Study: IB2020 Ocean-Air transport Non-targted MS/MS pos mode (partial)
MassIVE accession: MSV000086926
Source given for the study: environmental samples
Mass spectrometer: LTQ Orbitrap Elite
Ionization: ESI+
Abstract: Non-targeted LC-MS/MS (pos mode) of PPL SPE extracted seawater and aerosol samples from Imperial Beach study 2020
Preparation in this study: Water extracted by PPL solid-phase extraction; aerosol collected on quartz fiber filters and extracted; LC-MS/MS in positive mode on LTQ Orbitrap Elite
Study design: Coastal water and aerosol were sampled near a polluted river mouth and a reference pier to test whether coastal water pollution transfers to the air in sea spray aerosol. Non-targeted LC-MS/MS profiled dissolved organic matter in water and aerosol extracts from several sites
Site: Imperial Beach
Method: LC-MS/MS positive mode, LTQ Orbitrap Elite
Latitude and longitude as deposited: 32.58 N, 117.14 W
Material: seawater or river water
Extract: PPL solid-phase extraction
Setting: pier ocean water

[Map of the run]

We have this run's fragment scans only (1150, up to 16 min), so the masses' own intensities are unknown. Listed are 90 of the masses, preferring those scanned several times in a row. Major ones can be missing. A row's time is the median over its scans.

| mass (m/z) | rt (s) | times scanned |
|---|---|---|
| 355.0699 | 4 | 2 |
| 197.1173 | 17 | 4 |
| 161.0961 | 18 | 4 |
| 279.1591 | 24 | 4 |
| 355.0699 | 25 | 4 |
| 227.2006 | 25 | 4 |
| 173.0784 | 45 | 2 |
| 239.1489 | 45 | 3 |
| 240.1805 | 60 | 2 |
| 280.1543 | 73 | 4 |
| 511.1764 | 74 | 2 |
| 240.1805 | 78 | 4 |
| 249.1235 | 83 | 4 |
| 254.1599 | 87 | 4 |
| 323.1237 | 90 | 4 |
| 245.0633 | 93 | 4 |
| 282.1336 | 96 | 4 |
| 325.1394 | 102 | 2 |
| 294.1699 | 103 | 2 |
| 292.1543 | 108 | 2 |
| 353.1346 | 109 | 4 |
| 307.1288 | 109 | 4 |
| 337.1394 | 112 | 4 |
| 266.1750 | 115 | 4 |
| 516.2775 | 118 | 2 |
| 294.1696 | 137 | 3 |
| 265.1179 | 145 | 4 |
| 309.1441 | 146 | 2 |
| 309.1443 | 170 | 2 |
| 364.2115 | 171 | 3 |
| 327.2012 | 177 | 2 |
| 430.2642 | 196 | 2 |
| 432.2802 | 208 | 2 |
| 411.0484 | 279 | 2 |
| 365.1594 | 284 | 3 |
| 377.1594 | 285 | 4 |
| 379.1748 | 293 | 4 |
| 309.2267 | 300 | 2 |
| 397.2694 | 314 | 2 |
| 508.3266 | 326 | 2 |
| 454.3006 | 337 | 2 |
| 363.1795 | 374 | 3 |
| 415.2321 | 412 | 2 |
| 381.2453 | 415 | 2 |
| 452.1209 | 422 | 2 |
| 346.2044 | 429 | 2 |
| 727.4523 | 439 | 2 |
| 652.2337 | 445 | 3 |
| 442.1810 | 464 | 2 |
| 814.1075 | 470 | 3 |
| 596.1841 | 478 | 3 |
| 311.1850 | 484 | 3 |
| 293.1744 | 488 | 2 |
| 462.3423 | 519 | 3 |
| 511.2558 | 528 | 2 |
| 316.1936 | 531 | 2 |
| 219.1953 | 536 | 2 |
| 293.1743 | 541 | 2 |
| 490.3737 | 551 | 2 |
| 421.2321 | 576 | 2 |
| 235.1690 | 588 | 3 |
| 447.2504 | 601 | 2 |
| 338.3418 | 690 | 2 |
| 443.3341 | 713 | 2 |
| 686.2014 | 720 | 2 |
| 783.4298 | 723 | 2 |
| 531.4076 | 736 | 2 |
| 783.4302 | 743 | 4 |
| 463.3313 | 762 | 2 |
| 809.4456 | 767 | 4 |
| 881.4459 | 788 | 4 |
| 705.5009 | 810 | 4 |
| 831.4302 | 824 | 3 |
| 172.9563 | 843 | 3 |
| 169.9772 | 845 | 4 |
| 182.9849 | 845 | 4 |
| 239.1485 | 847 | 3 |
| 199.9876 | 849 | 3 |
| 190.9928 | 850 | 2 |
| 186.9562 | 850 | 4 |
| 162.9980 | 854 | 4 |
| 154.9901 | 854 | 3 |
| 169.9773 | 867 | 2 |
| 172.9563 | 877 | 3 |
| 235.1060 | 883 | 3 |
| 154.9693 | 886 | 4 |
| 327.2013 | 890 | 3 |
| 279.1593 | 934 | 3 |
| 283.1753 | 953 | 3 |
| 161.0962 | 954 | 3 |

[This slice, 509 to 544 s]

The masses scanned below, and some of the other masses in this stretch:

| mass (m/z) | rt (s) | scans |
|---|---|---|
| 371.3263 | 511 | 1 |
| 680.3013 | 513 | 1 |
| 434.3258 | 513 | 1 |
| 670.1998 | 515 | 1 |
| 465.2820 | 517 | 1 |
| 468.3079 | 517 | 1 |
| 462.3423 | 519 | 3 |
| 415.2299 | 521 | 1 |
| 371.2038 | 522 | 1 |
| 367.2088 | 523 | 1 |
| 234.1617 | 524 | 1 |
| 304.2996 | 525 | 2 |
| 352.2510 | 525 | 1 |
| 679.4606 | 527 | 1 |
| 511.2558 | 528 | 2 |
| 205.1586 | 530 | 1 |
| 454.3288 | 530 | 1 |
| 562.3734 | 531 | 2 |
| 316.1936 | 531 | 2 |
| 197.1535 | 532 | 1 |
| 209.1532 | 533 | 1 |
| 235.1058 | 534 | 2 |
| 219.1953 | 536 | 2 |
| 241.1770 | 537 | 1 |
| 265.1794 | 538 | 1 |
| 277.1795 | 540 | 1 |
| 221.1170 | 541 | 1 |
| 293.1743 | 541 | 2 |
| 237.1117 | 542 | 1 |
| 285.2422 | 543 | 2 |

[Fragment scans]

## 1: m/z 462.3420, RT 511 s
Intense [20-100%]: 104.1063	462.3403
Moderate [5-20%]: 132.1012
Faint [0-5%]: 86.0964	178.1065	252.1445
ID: Tentatively LDGCC 14:0, CCCCCCCCCCCCCC(=O)OCC(O)COC(OCC[N+](C)(C)C)C(=O)[O-] or a related isomer (C24H47NO7, [M+H]+). (p = 0.63).
Assigned peaks: 462.3403 C24H48NO7+ (precursor); 178.1065 C7H16NO4+; 132.1012 C6H14NO2+; 104.1063 C5H14NO+

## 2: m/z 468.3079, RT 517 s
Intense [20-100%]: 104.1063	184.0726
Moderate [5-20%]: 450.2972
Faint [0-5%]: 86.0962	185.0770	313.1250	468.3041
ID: LPC 14:0, C22H46NO7P, [M+H]+; lysophosphatidylcholine by its class-specific fragments.
Assigned peaks: 468.3041 C22H47NO7P+ (precursor); 450.2972 C22H45NO6P+ loss of H2O; 184.0726 C5H15NO4P+; 104.1063 C5H14NO+

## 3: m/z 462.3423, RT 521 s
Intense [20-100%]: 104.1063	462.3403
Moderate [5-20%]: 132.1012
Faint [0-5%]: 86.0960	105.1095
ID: Tentatively LDGCC 14:0, CCCCCCCCCCCCCC(=O)OCC(O)COC(OCC[N+](C)(C)C)C(=O)[O-] or a related isomer (C24H47NO7, [M+H]+). (p = 0.63).
Assigned peaks: 462.3403 C24H48NO7+ (precursor); 132.1012 C6H14NO2+; 104.1063 C5H14NO+

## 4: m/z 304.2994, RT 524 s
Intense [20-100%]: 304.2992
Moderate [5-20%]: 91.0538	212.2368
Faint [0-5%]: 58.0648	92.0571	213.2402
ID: [M]+ of C21H38N: Benzododecinium, CCCCCCCCCCCC[N+](C)(C)Cc1ccccc1, or an isomer much like it. (p = 0.93).
Assigned peaks: 304.2992 C21H38N+ (precursor); 212.2368 C14H30N+ loss of C7H8; 91.0538 C7H7+; 58.0648 C3H8N+

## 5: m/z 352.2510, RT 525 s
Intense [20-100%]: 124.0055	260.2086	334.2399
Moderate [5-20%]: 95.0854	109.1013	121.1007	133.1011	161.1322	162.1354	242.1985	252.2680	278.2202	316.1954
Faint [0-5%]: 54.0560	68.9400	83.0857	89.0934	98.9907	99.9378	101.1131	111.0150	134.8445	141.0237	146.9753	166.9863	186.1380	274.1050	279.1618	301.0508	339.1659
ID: Likely formula C17H37NO4S ([M+H]+, ion C17H38NO4S+). (p = 0.93). Likely class: Organic sulfonic acids and derivatives.
Assigned peaks: 334.2399 C17H36NO3S+ loss of H2O; 279.1618 C13H27O4S+ loss of C4H11N; 252.2680 C17H34N+; 161.1322 C12H17+; 133.1011 C10H13+; 124.0055 C2H6NO3S+; 121.1007 C9H13+; 109.1013 C8H13+; 95.0854 C7H11+
Chance of each structure for C17H37NO4S [M+H]+: Capnine, CC(C)CCCCCCCCCCCC(O)C(N)CS(=O)(=O)O: 9%; CCCCCCCCCCCCCCC(O)C(N)CS(=O)(=O)O (in silico): 3%; not listed: 88%

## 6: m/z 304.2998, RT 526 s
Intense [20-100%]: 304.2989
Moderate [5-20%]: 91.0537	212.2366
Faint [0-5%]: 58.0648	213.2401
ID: [M]+ of C21H38N: Benzododecinium, CCCCCCCCCCCC[N+](C)(C)Cc1ccccc1, or an isomer much like it. (p = 0.96).
Assigned peaks: 304.2989 C21H38N+ (precursor); 212.2366 C14H30N+ loss of C7H8; 91.0537 C7H7+; 58.0648 C3H8N+

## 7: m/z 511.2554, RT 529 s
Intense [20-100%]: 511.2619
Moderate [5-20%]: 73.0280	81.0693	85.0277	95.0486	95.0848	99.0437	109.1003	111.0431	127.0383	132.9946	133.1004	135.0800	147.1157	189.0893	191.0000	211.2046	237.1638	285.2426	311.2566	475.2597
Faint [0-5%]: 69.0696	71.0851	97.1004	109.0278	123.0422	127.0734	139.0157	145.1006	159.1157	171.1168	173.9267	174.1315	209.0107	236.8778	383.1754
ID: Small ions: 159.1157 C12H15+, 147.1157 C11H15+, 145.1006 C11H13+, 135.0800 C9H11O+, 133.1004 C10H13+, 127.0383 C6H7O3+, 109.1003 C8H13+, 109.0278 C6H5O2+, 99.0437 C5H7O2+, 97.1004 C7H13+, 95.0848 C7H11+, 95.0486 C6H7O+, 85.0277 C4H5O2+, 81.0693 C6H9+, 73.0280 C3H5O2+, 71.0851 C5H11+, 69.0696 C5H9+.

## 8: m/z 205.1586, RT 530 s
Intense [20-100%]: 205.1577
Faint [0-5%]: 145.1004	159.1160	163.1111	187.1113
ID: The ion is C14H21O+. (p = 0.99).
Assigned peaks: 205.1577 C14H21O+ (precursor); 163.1111 C11H15O+ loss of C3H6; 159.1160 C12H15+ loss of C2H6O; 145.1004 C11H13+ loss of C3H8O
Chance of each structure for C14H20O [M+H]+: 2,3,4,4a,4b,5,6,7,8,8a-decahydro-1H-phenanthren-9-one, O=C1C=C2CCCCC2C2CCCCC12: 28%; 6-methylidene-9-propan-2-ylcyclodeca-3,7-dien-1-one, C=C1C=CC(C(C)C)CC(=O)CC=CC1: 6%; 1-methyl-7-propan-2-yl-3,4-dihydro-2H-naphthalen-1-ol, CC(C)c1ccc2c(c1)C(C)(O)CCC2: 4%; not listed: 62%

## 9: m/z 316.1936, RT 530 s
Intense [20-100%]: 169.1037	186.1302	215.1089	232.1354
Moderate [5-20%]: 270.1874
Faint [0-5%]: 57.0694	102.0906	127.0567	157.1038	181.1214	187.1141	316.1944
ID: Likely formula C16H29NO3S ([M+H]+, ion C16H30NO3S+). (p = 0.94).
Assigned peaks: 316.1944 C16H30NO3S+ (precursor); 270.1874 C15H28NOS+ loss of CH2O2; 232.1354 C11H22NO2S+ loss of C5H8O; 215.1089 C11H19O2S+ loss of C5H11NO; 186.1302 C10H20NS+ loss of C6H10O3; 169.1037 C10H17S+ loss of C6H13NO3

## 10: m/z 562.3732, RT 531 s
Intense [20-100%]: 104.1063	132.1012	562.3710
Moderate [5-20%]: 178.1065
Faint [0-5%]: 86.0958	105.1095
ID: Tentatively LDGCC 22:6, CCC=CCC=CCC=CCC=CCC=CCC=CCCC(=O)OCC(O)COC(OCC[N+](C)(C)C)C(=O)[O-] or a related isomer (C32H51NO7, [M+H]+). (p = 0.66).
Assigned peaks: 562.3710 C32H52NO7+ (precursor); 178.1065 C7H16NO4+; 132.1012 C6H14NO2+; 104.1063 C5H14NO+

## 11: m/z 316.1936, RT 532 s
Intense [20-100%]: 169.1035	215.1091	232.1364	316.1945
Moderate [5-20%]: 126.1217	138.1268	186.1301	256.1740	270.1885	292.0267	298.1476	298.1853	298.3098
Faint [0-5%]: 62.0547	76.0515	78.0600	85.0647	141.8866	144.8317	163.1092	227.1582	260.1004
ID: Likely formula C16H29NO3S ([M+H]+, ion C16H30NO3S+). (p = 0.85).
Assigned peaks: 316.1945 C16H30NO3S+ (precursor); 270.1885 C15H28NOS+ loss of CH2O2; 232.1364 C11H22NO2S+ loss of C5H8O; 215.1091 C11H19O2S+ loss of C5H11NO; 186.1301 C10H20NS+ loss of C6H10O3; 169.1035 C10H17S+ loss of C6H13NO3; 138.1268 C9H16N+ loss of C7H14O3S; 85.0647 C5H9O+

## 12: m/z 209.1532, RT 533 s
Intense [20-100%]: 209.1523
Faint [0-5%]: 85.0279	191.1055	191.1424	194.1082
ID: The ion is C13H21O2+. (p = 0.98).
Assigned peaks: 209.1523 C13H21O2+ (precursor); 191.1424 C13H19O+ loss of H2O; 85.0279 C4H5O2+ loss of C9H16

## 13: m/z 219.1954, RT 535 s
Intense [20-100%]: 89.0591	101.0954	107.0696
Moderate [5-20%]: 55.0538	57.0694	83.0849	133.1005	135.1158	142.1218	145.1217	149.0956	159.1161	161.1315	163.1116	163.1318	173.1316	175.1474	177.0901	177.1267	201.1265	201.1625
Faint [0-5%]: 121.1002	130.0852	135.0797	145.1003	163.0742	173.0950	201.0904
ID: Tentatively 1-[2-(2-butoxyethoxy)ethoxy]butane, CCCCOCCOCCOCCCC or a related isomer (C12H26O3, [M+H]+). (p = 0.50).
Assigned peaks: 163.1318 C8H19O3+ loss of C4H8; 145.1217 C8H17O2+ loss of C4H10O; 135.1158 C10H15+; 121.1002 C9H13+; 107.0696 C4H11O3+ loss of C8H16; 101.0954 C6H13O+ loss of C6H14O2; 83.0849 C6H11+; 57.0694 C4H9+ loss of C8H18O3; 55.0538 C4H7+

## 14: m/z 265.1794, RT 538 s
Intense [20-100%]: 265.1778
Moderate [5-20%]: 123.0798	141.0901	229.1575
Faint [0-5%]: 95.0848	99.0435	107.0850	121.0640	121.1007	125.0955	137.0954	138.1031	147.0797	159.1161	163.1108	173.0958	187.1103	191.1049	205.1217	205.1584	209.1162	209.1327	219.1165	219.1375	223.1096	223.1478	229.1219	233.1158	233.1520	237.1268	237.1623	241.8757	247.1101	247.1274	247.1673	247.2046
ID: The ion is C16H25O3+. (p = 0.98).
Assigned peaks: 265.1778 C16H25O3+ (precursor); 247.1673 C16H23O2+ loss of H2O; 233.1520 C15H21O2+ loss of CH4O; 229.1575 C16H21O+ loss of 2 H2O; 219.1375 C14H19O2+ loss of C2H6O; 209.1162 C12H17O3+ loss of C4H8; 205.1584 C14H21O+ loss of C2H4O2; 205.1217 C13H17O2+ loss of C3H8O; 191.1049 C12H15O2+ loss of C4H10O; 187.1103 C13H15O+; 163.1108 C11H15O+ loss of C5H10O2; 159.1161 C12H15+ loss of C4H10O3; 147.0797 C10H11O+ loss of C6H14O2; 141.0901 C8H13O2+ loss of C8H12O; 137.0954 C9H13O+ loss of C7H12O2; 125.0955 C8H13O+ loss of C8H12O2; 123.0798 C8H11O+ loss of C8H14O2; 121.1007 C9H13+ loss of C7H12O3; 121.0640 C8H9O+ loss of C8H16O2; 107.0850 C8H11+ loss of C8H14O3; 99.0435 C5H7O2+ loss of C11H18O; 95.0848 C7H11+ loss of C9H14O3

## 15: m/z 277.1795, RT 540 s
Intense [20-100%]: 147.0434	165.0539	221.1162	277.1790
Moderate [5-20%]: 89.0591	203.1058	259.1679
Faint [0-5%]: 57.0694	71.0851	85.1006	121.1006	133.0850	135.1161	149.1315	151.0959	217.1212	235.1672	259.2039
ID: The ion is C17H25O3+. (p = 1.00).
Assigned peaks: 277.1790 C17H25O3+ (precursor); 259.1679 C17H23O2+ loss of H2O; 221.1162 C13H17O3+ loss of C4H8; 203.1058 C13H15O2+ loss of C4H10O; 165.0539 C9H9O3+ loss of C8H16; 147.0434 C9H7O2+ loss of C8H18O; 57.0694 C4H9+

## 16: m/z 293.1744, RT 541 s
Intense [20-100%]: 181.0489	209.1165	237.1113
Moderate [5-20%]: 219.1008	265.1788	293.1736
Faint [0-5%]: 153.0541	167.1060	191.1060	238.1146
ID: Likely formula C17H24O4 ([M+H]+, ion C17H25O4+). (p = 0.82).
Assigned peaks: 293.1736 C17H25O4+ (precursor); 265.1788 C16H25O3+ loss of CO; 237.1113 C13H17O4+ loss of C4H8; 219.1008 C13H15O3+ loss of C4H10O; 209.1165 C12H17O3+ loss of C5H8O; 181.0489 C9H9O4+ loss of C8H16

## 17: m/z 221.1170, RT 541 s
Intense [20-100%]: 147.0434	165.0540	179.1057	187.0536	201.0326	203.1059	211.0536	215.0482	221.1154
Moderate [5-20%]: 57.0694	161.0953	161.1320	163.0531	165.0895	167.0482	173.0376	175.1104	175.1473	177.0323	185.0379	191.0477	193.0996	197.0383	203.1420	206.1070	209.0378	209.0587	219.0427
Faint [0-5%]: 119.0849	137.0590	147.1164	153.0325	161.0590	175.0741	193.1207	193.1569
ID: The ion is C13H17O3+. (p = 0.99).
Assigned peaks: 221.1154 C13H17O3+ (precursor); 203.1059 C13H15O2+ loss of H2O; 193.1207 C12H17O2+ loss of CO; 179.1057 C11H15O2+ loss of C2H2O; 175.1104 C12H15O+ loss of CH2O2; 175.0741 C11H11O2+ loss of C2H6O; 165.0895 C10H13O2+ loss of C3H4O; 165.0540 C9H9O3+ loss of C4H8; 161.0953 C11H13O+ loss of C2H4O2; 161.0590 C10H9O2+ loss of C3H8O; 147.1164 C11H15+ loss of C2H2O3; 147.0434 C9H7O2+ loss of C4H10O; 137.0590 C8H9O2+ loss of C5H8O; 119.0849 C9H11+ loss of C4H6O3; 57.0694 C4H9+ loss of C9H8O3

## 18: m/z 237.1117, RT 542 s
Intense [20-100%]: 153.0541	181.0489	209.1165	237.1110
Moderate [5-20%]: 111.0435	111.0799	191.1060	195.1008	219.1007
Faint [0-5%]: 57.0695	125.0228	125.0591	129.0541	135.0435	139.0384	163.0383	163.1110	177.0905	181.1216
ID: The ion is C13H17O4+. (p = 0.99).
Assigned peaks: 237.1110 C13H17O4+ (precursor); 219.1007 C13H15O3+ loss of H2O; 209.1165 C12H17O3+ loss of CO; 195.1008 C11H15O3+ loss of C2H2O; 191.1060 C12H15O2+ loss of CH2O2; 181.0489 C9H9O4+ loss of C4H8; 163.0383 C9H7O3+ loss of C4H10O; 153.0541 C8H9O3+ loss of C5H8O; 139.0384 C7H7O3+ loss of C6H10O; 129.0541 C6H9O3+ loss of C7H8O; 125.0228 C6H5O3+ loss of C7H12O; 111.0799 C7H11O+ loss of C6H6O3; 111.0435 C6H7O2+ loss of C7H10O2

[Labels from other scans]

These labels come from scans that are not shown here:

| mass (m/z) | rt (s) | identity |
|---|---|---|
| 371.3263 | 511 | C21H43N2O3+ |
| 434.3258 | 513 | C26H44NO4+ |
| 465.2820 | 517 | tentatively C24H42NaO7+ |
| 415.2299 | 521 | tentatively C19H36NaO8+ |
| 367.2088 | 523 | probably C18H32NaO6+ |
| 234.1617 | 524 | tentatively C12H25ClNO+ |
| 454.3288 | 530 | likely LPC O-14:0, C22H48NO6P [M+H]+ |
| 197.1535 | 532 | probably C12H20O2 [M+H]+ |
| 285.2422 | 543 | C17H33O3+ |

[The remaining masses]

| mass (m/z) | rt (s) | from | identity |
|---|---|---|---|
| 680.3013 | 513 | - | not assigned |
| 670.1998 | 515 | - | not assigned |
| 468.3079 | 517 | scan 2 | LPC 14:0, C22H46NO7P [M+H]+ |
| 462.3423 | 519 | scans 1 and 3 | tentatively LDGCC 14:0 or an isomer, C24H47NO7 [M+H]+ |
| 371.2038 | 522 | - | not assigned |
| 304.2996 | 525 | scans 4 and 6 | Benzododecinium or an isomer, C21H38N [M]+, usually a lab contaminant |
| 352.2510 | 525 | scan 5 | probably C17H37NO4S [M+H]+ |
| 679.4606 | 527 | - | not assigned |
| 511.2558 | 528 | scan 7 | not assigned |
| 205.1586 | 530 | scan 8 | C14H21O+ |
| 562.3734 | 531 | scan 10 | tentatively LDGCC 22:6 or an isomer, C32H51NO7 [M+H]+ |
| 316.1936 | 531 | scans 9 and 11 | probably C16H29NO3S [M+H]+ |
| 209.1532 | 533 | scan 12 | C13H21O2+ |
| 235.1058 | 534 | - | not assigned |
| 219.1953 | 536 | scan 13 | tentatively 1-[2-(2-butoxyethoxy)ethoxy]butane or an isomer, C12H26O3 [M+H]+, usually a lab contaminant |
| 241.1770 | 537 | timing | probably [M+Na]+ of the molecule that gives 219.1953 (tentatively 1-[2-(2-butoxyethoxy)ethoxy]butane or an isomer), usually a lab contaminant |
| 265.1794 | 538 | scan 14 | C16H25O3+ |
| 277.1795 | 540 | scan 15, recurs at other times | C17H25O3+ (perhaps background, or a peak's tail) |
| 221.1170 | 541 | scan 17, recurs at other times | C13H17O3+ (perhaps background, or a peak's tail) |
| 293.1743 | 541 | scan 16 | probably C17H24O4 [M+H]+ |
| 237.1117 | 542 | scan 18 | C13H17O4+ |

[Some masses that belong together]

- At 536 s, 2 masses probably come from one molecule, tentatively 1-[2-(2-butoxyethoxy)ethoxy]butane or an isomer (C12H26O3), usually a lab contaminant: 219.1953 [M+H]+ and 241.1770 [M+Na]+.